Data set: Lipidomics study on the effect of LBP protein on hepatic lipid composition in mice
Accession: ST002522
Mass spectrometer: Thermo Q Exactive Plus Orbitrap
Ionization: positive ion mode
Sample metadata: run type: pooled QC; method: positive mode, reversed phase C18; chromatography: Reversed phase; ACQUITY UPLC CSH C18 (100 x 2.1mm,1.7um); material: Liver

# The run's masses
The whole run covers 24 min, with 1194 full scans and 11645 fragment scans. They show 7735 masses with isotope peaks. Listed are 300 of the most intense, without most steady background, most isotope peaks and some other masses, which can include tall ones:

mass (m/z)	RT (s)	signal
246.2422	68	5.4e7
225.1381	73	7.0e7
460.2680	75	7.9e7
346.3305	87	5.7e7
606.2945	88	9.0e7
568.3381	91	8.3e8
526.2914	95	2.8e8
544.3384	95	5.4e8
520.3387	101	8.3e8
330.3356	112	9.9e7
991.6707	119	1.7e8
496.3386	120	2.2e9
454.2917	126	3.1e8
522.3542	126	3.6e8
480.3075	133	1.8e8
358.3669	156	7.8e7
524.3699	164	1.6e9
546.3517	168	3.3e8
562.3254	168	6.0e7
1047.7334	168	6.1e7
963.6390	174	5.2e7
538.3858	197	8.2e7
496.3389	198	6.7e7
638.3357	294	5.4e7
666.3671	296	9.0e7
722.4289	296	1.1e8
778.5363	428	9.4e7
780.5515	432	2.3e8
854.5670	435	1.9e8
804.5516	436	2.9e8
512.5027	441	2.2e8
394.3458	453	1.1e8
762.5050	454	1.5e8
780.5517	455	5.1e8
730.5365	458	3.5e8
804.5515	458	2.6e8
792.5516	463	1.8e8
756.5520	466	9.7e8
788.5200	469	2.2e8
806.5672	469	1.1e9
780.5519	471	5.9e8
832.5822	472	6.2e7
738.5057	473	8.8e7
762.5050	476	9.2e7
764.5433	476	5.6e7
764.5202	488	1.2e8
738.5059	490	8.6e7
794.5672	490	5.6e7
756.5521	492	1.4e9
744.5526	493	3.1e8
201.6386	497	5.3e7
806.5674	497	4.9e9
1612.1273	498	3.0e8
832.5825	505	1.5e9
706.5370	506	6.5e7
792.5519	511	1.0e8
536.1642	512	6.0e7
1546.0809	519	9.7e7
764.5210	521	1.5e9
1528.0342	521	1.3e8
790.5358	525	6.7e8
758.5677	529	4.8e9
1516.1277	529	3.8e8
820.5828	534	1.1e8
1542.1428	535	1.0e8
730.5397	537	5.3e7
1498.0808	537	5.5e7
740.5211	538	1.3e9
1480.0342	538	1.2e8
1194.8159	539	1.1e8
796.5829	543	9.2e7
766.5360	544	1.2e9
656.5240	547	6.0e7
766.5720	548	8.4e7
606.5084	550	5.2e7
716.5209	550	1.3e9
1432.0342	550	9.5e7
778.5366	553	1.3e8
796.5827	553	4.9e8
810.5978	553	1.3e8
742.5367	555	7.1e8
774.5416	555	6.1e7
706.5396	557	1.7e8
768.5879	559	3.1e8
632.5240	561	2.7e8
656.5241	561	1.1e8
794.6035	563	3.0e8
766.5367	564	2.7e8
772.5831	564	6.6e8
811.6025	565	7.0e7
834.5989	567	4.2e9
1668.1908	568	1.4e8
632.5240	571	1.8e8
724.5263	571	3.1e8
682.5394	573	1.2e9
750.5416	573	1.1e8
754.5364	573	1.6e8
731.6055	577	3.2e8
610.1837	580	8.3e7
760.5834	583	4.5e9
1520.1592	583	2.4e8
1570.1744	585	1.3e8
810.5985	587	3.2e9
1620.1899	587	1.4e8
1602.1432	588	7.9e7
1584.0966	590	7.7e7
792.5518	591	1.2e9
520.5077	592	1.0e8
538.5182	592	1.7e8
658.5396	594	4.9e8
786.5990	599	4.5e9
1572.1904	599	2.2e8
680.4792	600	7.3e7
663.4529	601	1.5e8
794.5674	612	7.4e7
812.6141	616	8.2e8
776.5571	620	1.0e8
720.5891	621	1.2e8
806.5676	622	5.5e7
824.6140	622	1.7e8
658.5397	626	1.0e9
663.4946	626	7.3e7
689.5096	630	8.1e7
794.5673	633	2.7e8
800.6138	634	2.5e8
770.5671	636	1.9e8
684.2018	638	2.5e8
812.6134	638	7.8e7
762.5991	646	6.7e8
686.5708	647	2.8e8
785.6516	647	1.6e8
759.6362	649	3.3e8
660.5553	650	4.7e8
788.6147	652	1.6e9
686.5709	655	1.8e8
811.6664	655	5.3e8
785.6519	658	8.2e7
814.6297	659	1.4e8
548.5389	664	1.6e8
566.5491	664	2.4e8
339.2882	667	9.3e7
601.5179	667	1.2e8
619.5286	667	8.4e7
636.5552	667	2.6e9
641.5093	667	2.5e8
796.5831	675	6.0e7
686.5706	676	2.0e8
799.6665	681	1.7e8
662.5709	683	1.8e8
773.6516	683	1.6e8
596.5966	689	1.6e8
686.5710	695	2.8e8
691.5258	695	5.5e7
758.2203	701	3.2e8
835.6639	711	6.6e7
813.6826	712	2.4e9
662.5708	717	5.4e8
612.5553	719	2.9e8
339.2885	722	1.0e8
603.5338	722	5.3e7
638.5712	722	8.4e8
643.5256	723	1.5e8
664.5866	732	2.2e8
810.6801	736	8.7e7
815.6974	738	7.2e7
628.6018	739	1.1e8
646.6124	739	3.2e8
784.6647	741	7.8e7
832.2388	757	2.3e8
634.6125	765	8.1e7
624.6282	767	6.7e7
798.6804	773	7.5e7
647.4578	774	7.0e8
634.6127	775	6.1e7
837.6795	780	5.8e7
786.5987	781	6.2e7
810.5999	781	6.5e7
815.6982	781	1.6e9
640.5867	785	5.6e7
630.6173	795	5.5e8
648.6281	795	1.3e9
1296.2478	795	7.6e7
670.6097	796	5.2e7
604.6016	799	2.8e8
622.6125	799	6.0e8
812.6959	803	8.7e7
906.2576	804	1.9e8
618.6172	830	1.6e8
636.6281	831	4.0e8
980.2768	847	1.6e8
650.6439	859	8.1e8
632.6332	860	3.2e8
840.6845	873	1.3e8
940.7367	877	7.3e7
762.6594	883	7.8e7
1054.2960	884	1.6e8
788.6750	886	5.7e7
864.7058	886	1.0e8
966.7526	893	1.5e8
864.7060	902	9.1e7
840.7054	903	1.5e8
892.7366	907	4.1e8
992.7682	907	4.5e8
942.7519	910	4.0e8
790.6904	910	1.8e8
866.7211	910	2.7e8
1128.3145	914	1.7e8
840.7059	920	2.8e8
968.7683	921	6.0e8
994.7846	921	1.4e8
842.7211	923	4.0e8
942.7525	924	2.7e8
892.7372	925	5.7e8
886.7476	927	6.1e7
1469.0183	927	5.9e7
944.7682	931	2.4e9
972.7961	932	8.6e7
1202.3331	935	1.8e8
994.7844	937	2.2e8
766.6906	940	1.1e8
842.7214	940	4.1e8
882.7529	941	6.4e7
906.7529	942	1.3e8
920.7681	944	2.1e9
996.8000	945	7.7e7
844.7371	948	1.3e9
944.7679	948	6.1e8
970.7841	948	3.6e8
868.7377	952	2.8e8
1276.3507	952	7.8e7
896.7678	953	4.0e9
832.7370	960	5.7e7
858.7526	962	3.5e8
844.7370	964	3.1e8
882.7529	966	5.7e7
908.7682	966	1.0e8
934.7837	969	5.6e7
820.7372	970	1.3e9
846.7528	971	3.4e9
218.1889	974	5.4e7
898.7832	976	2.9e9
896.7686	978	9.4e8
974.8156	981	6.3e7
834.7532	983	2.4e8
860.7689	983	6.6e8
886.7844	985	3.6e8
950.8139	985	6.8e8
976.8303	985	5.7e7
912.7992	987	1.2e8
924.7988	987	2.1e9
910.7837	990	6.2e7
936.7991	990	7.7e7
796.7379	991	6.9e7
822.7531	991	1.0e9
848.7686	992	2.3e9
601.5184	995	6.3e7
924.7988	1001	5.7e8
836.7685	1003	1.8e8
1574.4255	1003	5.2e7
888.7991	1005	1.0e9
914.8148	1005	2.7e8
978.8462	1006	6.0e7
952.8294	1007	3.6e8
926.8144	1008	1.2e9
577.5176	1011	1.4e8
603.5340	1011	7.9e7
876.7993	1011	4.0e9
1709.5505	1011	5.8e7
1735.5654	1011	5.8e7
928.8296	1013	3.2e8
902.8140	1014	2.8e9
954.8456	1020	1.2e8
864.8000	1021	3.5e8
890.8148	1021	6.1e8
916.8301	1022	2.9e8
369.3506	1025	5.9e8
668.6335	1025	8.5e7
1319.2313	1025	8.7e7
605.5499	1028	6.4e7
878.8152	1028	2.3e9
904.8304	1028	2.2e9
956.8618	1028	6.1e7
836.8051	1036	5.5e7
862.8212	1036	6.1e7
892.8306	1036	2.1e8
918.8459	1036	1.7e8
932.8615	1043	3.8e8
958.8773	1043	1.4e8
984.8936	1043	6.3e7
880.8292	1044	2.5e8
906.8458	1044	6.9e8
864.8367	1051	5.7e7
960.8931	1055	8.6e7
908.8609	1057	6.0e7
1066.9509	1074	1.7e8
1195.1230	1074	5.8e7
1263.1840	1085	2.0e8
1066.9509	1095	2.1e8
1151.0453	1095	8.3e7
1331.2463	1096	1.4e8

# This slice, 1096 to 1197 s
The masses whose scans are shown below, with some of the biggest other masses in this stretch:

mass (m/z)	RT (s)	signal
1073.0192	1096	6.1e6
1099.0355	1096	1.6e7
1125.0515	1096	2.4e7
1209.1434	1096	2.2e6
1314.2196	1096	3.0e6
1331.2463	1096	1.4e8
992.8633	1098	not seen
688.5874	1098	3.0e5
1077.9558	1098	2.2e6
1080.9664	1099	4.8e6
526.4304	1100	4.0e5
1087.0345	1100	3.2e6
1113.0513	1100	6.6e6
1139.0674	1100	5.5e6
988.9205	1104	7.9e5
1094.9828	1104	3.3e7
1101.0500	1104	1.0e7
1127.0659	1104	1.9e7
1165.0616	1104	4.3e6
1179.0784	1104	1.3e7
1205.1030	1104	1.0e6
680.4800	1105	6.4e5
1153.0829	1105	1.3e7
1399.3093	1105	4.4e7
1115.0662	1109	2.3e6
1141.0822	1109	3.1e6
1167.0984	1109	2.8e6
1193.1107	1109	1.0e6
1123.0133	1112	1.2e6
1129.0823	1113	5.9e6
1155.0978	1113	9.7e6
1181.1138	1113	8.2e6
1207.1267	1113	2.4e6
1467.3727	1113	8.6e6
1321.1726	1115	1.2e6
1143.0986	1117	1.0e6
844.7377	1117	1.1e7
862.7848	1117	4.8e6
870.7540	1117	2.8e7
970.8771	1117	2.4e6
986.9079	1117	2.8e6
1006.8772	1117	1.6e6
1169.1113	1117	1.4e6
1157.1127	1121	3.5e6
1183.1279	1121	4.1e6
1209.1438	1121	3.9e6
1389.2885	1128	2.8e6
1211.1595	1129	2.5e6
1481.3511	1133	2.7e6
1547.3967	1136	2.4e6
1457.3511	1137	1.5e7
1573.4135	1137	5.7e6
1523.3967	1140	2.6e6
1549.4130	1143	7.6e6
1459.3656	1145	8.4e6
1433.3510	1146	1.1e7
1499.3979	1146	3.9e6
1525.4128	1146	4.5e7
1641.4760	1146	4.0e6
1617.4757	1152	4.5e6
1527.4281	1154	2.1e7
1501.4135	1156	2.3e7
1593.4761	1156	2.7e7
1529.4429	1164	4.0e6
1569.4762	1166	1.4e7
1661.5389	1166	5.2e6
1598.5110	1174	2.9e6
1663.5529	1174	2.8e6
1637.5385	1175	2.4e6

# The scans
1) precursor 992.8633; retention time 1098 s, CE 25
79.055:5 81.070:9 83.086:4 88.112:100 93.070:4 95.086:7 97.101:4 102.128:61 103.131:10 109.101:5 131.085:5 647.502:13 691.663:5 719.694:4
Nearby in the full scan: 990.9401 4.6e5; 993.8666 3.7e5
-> Tentative composition C64H114NO6+. (p = 0.76).
Peak assignments:
  79.055: C6H7+
  81.070: C6H9+
  95.086: C7H11+
  97.101: C7H13+
  109.101: C8H13+
  131.085: C10H11+
  691.663: C45H87O4+

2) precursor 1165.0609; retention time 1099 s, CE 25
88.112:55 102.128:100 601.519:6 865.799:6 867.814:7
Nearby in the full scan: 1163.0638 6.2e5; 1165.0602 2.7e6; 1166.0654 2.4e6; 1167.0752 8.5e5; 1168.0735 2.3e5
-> Low-mass fragments fit 102.128 C6H16N+, 88.112 C5H14N+.

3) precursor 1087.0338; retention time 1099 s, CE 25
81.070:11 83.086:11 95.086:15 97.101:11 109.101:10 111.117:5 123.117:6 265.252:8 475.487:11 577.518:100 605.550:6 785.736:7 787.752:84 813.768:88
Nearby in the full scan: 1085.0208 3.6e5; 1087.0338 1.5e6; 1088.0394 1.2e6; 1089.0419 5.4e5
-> Tentative composition C70H136NO6+. (p = 0.83).
Peak assignments:
  81.070: C6H9+
  83.086: C6H11+
  95.086: C7H11+
  97.101: C7H13+
  109.101: C8H13+
  111.117: C8H15+
  123.117: C9H15+
  475.487: C33H63O+
  605.550: C39H73O4+
  787.752: C52H99O4+
  813.768: C54H101O4+

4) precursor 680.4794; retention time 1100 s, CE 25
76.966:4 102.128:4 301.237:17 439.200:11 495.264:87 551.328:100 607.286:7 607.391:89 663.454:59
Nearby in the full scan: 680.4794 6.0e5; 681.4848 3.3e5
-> [M+NH4]+ of C42H63O4P; probably Tris(2,4-di-tert-butylphenyl)phosphate, CC(C)(C)c1ccc(OP(=O)(Oc2ccc(C(C)(C)C)cc2C(C)(C)C)Oc2ccc(C(C)(C)C)cc2C(C)(C)C)c(C(C)(C)C)c1 or a near isomer. (p = 0.76). Likely class: Organic phosphoric acids and derivatives.
Peak assignments:
  551.328: C34H48O4P+
  607.391: C38H56O4P+
  663.454: C42H64O4P+
Possible structures for C42H63O4P [M+NH4]+ (probability):
  Tris(2,4-di-tert-butylphenyl)phosphate, CC(C)(C)c1ccc(OP(=O)(Oc2ccc(C(C)(C)C)cc2C(C)(C)C)Oc2ccc(C(C)(C)C)cc2C(C)(C)C)c(C(C)(C)C)c1, p=36%
  tris(3,5-ditert-butylphenyl) phosphate, CC(C)(C)c1cc(OP(=O)(Oc2cc(C(C)(C)C)cc(C(C)(C)C)c2)Oc2cc(C(C)(C)C)cc(C(C)(C)C)c2)cc(C(C)(C)C)c1, p=4%
  not listed, p=60%

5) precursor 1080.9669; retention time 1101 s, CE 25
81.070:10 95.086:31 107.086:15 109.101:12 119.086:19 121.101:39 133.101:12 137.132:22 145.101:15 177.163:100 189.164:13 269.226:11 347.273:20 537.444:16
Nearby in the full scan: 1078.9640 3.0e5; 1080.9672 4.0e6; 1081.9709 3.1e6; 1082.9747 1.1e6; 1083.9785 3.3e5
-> Low-mass fragments fit 145.101 C11H13+, 137.132 C10H17+, 133.101 C10H13+, 121.101 C9H13+, 119.086 C9H11+, 109.101 C8H13+, 107.086 C8H11+, 95.086 C7H11+, 81.070 C6H9+.

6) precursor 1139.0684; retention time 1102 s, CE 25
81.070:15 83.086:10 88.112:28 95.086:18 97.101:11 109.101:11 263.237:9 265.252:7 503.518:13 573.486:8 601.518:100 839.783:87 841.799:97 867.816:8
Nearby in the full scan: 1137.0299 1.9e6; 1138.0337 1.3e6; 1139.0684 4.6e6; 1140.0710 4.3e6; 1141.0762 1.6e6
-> Tentative composition C74H140NO6+. (p = 0.57).
Peak assignments:
  81.070: C6H9+
  83.086: C6H11+
  95.086: C7H11+
  97.101: C7H13+
  109.101: C8H13+
  263.237: C18H31O+
  503.518: C35H67O+
  839.783: C56H103O4+
  841.799: C56H105O4+
  867.816: C58H107O4+

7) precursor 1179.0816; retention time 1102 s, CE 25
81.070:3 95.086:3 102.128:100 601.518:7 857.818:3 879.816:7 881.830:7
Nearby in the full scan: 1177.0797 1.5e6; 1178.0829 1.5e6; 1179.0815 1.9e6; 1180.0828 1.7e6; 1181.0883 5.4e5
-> Tentative composition C77H142NO6+. The selected precursor is its M+2 isotope peak. (p = 0.80)

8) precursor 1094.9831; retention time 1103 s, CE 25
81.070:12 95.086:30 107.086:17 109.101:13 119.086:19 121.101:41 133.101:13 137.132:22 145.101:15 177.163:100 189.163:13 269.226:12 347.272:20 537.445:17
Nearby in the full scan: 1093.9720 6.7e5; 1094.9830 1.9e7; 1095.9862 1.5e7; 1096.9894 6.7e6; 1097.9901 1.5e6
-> Low-mass fragments fit 145.101 C11H13+, 137.132 C10H17+, 133.101 C10H13+, 121.101 C9H13+, 119.086 C9H11+, 109.101 C8H13+, 107.086 C8H11+, 95.086 C7H11+, 81.070 C6H9+.

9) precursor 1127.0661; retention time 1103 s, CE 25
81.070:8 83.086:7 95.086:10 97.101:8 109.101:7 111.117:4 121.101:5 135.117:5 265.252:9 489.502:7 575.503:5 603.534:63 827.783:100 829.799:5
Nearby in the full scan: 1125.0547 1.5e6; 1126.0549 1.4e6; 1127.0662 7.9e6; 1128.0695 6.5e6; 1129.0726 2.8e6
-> Tentative composition C73H140NO6+.
Peak assignments:
  81.070: C6H9+
  83.086: C6H11+
  95.086: C7H11+
  97.101: C7H13+
  109.101: C8H13+
  111.117: C8H15+
  121.101: C9H13+
  135.117: C10H15+
  265.252: C18H33O+
  489.502: C34H65O+
  827.783: C55H103O4+
  829.799: C55H105O4+

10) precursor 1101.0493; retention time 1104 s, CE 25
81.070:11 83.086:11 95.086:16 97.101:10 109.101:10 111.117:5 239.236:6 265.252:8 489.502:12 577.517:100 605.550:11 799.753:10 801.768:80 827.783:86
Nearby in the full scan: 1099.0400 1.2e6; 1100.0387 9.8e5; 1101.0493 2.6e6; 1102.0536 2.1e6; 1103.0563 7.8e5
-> The ion is C71H138NO6+. (p = 1.00). Likely class: Glycerolipids.
Peak assignments:
  81.070: C6H9+
  83.086: C6H11+
  95.086: C7H11+
  97.101: C7H13+
  109.101: C8H13+
  111.117: C8H15+
  239.236: C16H31O+
  265.252: C18H33O+
  489.502: C34H65O+
  799.753: C53H99O4+
  801.768: C53H101O4+
  827.783: C55H103O4+

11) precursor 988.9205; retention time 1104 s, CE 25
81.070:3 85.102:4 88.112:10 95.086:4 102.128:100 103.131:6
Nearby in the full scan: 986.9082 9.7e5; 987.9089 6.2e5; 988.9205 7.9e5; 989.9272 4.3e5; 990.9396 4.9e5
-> Tentative composition C63H122NO6+. (p = 0.80).
Peak assignments:
  95.086: C7H11+

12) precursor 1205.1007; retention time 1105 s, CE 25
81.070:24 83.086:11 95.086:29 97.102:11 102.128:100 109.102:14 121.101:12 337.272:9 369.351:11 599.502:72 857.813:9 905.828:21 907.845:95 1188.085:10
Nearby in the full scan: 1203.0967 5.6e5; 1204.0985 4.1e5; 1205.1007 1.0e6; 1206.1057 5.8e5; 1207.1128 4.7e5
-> Low-mass fragments fit 121.101 C9H13+, 109.102 C8H13+, 102.128 C6H16N+, 97.102 C7H13+, 95.086 C7H11+, 83.086 C6H11+, 81.070 C6H9+.

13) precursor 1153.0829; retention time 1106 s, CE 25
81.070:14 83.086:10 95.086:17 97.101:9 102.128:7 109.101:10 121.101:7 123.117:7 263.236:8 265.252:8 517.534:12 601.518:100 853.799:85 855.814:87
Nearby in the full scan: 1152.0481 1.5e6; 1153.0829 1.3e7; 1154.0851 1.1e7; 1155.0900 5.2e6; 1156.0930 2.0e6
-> Tentative composition C75H142NO6+. (p = 0.66).
Peak assignments:
  81.070: C6H9+
  83.086: C6H11+
  95.086: C7H11+
  97.101: C7H13+
  109.101: C8H13+
  121.101: C9H13+
  123.117: C9H15+
  263.236: C18H31O+
  265.252: C18H33O+
  517.534: C36H69O+
  853.799: C57H105O4+
  855.814: C57H107O4+

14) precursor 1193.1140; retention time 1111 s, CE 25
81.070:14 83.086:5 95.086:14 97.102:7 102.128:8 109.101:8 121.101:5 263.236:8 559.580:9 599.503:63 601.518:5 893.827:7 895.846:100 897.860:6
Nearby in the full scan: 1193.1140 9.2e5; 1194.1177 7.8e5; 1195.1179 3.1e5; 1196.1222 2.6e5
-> Low-mass fragments fit 109.101 C8H13+, 102.128 C6H16N+, 97.102 C7H13+, 95.086 C7H11+, 81.070 C6H9+.

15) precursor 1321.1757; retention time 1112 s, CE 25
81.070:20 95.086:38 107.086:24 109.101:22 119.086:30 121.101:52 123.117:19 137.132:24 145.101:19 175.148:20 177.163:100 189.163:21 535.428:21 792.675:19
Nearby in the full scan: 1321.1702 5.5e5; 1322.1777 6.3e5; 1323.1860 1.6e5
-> Low-mass fragments fit 145.101 C11H13+, 137.132 C10H17+, 123.117 C9H15+, 121.101 C9H13+, 119.086 C9H11+, 109.101 C8H13+, 107.086 C8H11+, 95.086 C7H11+, 81.070 C6H9+.

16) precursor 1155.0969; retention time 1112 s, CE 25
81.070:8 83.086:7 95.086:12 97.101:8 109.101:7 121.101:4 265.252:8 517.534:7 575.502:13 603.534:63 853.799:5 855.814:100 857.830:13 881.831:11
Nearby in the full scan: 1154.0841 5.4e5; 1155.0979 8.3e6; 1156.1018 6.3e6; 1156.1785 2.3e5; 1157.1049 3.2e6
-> Tentative composition C75H144NO6+.
Peak assignments:
  81.070: C6H9+
  83.086: C6H11+
  95.086: C7H11+
  97.101: C7H13+
  109.101: C8H13+
  121.101: C9H13+
  265.252: C18H33O+
  517.534: C36H69O+
  853.799: C57H105O4+
  855.814: C57H107O4+
  857.830: C57H109O4+
  881.831: C59H109O4+

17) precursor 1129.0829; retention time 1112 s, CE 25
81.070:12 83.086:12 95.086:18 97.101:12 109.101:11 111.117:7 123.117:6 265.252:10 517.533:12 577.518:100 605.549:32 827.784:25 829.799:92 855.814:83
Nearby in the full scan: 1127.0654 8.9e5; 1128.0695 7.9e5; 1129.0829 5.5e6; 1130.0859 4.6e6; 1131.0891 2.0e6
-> The ion is C73H142NO6+. (p = 0.97). Likely class: Glycerolipids.
Peak assignments:
  81.070: C6H9+
  83.086: C6H11+
  95.086: C7H11+
  97.101: C7H13+
  109.101: C8H13+
  111.117: C8H15+
  123.117: C9H15+
  265.252: C18H33O+
  517.533: C36H69O+
  827.784: C55H103O4+
  829.799: C55H105O4+
  855.814: C57H107O4+

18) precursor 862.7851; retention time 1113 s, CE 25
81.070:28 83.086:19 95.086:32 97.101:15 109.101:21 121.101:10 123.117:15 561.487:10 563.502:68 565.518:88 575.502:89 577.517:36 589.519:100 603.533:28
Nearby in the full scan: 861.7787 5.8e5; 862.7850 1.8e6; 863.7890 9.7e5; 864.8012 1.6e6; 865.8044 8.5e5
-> Level 3: TG 51:2 | C54H100O6 | [M+NH4]+. Sum composition; the individual chains are not resolved.
Peak assignments:
  81.070: C6H9+
  83.086: C6H11+
  95.086: C7H11+
  97.101: C7H13+
  109.101: C8H13+
  121.101: C9H13+
  123.117: C9H15+
  561.487: C36H65O4+
  563.502: C36H67O4+
  565.518: C36H69O4+
  575.502: C37H67O4+
  577.517: C37H69O4+
  589.519: C38H69O4+
  603.533: C39H71O4+

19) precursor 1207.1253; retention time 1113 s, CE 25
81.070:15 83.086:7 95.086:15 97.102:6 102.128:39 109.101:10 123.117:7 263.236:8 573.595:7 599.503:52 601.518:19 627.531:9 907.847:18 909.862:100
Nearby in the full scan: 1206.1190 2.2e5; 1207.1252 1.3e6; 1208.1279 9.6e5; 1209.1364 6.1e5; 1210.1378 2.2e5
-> Low-mass fragments fit 123.117 C9H15+, 109.101 C8H13+, 102.128 C6H16N+, 97.102 C7H13+, 95.086 C7H11+, 83.086 C6H11+, 81.070 C6H9+.

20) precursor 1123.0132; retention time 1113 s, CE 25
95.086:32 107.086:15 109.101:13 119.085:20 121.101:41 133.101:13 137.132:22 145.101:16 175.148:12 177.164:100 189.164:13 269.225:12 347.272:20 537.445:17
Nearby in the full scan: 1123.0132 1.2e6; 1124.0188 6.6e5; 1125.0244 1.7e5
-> Low-mass fragments fit 145.101 C11H13+, 137.132 C10H17+, 133.101 C10H13+, 121.101 C9H13+, 119.085 C9H11+, 109.101 C8H13+, 107.086 C8H11+, 95.086 C7H11+.

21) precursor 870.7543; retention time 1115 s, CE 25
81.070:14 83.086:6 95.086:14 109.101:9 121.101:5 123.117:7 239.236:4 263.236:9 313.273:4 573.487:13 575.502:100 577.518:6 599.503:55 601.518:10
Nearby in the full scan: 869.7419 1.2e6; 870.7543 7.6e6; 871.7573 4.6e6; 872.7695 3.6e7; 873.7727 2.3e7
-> Tentative composition C55H100NO6+.
Peak assignments:
  81.070: C6H9+
  83.086: C6H11+
  95.086: C7H11+
  109.101: C8H13+
  121.101: C9H13+
  123.117: C9H15+
  239.236: C16H31O+
  263.236: C18H31O+
  573.487: C37H65O4+
  575.502: C37H67O4+
  577.518: C37H69O4+
  599.503: C39H67O4+
  601.518: C39H69O4+

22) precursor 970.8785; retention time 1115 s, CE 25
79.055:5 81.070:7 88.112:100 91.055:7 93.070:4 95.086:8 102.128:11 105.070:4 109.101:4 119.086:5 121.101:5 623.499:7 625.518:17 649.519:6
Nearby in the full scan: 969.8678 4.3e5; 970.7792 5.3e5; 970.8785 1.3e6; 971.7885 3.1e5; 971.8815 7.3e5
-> Tentative composition C60H117NNaO6+. This ion alone may not settle the call. (p = 0.55).
Peak assignments:
  79.055: C6H7+
  81.070: C6H9+
  88.112: C5H14N+
  91.055: C7H7+
  93.070: C7H9+
  95.086: C7H11+
  102.128: C6H16N+
  105.070: C8H9+
  109.101: C8H13+
  119.086: C9H11+
  121.101: C9H13+

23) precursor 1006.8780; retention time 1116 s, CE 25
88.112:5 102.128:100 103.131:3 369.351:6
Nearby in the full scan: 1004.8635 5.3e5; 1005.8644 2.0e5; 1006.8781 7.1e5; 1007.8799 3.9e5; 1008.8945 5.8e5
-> Tentative composition C65H116NO6+. (p = 0.79).
Peak assignments:
  369.351: C27H45+

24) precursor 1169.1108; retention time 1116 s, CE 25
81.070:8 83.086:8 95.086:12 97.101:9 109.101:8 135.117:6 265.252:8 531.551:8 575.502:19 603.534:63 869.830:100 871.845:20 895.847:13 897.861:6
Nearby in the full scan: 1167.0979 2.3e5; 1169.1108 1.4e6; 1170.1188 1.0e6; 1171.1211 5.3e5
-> C76H146NO6+; most likely C76H142O6 as [M+NH4]+. No structure assigned. (p = 0.86). Likely class: Glycerolipids.
Peak assignments:
  81.070: C6H9+
  83.086: C6H11+
  95.086: C7H11+
  97.101: C7H13+
  109.101: C8H13+
  135.117: C10H15+
  869.830: C58H109O4+
  895.847: C60H111O4+
  897.861: C60H113O4+

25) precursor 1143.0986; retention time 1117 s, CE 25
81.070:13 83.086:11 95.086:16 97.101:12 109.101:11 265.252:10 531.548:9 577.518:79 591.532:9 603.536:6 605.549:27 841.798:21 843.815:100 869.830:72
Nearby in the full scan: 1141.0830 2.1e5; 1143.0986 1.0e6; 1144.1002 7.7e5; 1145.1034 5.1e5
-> Low-mass fragments fit 109.101 C8H13+, 97.101 C7H13+, 95.086 C7H11+, 83.086 C6H11+, 81.070 C6H9+.

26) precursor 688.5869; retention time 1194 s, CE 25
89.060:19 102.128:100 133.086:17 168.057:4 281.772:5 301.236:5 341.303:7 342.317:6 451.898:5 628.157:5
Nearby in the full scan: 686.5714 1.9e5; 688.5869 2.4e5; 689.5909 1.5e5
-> Low-mass fragments fit 133.086 C6H13O3+, 102.128 C6H16N+, 89.060 C4H9O2+. Commonly read as 133.086 (polyethylene glycol unit), 89.060 (polyethylene glycol unit), though other structures fit.

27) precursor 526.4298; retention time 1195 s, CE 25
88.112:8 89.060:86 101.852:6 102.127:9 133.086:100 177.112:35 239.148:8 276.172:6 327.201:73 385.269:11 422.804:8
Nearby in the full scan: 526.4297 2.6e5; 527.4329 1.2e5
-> C27H60NO8+; most likely C27H56O8 as [M+NH4]+. No structure assigned. (p = 0.97). Likely class: Organooxygen compounds.
Peak assignments:
  327.201: C14H31O8+
Possible structures for C27H56O8 [M+NH4]+ (probability):
  CCCCCCCCCCCCCOCCOCCOCCOCCOCCOCCOCCO, p=19%
  CCCCCCCCCCCC(C)OCCOCCOCCOCCOCCOCCOCCO (in silico), p=10%
  not listed, p=71%

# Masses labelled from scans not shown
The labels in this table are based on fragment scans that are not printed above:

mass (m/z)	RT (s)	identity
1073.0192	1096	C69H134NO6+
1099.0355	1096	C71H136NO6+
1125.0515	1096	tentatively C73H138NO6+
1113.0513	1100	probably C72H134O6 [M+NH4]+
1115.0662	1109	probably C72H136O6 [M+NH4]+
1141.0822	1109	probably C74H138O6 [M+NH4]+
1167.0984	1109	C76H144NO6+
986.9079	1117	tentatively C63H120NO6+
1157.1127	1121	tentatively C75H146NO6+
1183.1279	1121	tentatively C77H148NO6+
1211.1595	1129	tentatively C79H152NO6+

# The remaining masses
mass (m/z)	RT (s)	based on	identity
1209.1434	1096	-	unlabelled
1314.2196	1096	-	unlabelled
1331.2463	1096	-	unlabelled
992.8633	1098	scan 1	tentatively C64H114NO6+ (not in the survey scan, so doubtful)
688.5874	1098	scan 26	unlabelled
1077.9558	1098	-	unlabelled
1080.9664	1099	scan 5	unlabelled
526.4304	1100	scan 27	probably C27H56O8 [M+NH4]+
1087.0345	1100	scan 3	tentatively C70H136NO6+
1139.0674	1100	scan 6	tentatively C74H140NO6+
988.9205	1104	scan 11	tentatively C63H122NO6+
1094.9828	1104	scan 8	unlabelled
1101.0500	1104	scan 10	C71H138NO6+
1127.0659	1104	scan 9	tentatively C73H140NO6+
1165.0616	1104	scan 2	unlabelled
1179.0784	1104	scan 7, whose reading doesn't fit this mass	unlabelled
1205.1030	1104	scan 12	unlabelled
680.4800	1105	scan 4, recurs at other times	likely Tris(2,4-di-tert-butylphenyl)phosphate or an isomer, C42H63O4P [M+NH4]+, usually a lab contaminant (perhaps background, or a peak's tail)
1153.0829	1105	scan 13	tentatively C75H142NO6+
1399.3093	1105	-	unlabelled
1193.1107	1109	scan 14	unlabelled
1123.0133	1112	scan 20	unlabelled
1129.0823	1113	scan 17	C73H142NO6+
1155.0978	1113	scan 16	tentatively C75H144NO6+
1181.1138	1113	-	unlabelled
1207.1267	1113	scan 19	unlabelled
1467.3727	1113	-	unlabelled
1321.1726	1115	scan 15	unlabelled
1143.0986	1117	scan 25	unlabelled
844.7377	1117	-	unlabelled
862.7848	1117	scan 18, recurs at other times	TG 51:2, C54H100O6 [M+NH4]+ (perhaps background, or a peak's tail)
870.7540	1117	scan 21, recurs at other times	tentatively C55H100NO6+ (perhaps background, or a peak's tail)
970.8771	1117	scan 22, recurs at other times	tentatively C60H117NNaO6+ (perhaps background, or a peak's tail)
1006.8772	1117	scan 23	tentatively C65H116NO6+
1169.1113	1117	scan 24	probably C76H142O6 [M+NH4]+
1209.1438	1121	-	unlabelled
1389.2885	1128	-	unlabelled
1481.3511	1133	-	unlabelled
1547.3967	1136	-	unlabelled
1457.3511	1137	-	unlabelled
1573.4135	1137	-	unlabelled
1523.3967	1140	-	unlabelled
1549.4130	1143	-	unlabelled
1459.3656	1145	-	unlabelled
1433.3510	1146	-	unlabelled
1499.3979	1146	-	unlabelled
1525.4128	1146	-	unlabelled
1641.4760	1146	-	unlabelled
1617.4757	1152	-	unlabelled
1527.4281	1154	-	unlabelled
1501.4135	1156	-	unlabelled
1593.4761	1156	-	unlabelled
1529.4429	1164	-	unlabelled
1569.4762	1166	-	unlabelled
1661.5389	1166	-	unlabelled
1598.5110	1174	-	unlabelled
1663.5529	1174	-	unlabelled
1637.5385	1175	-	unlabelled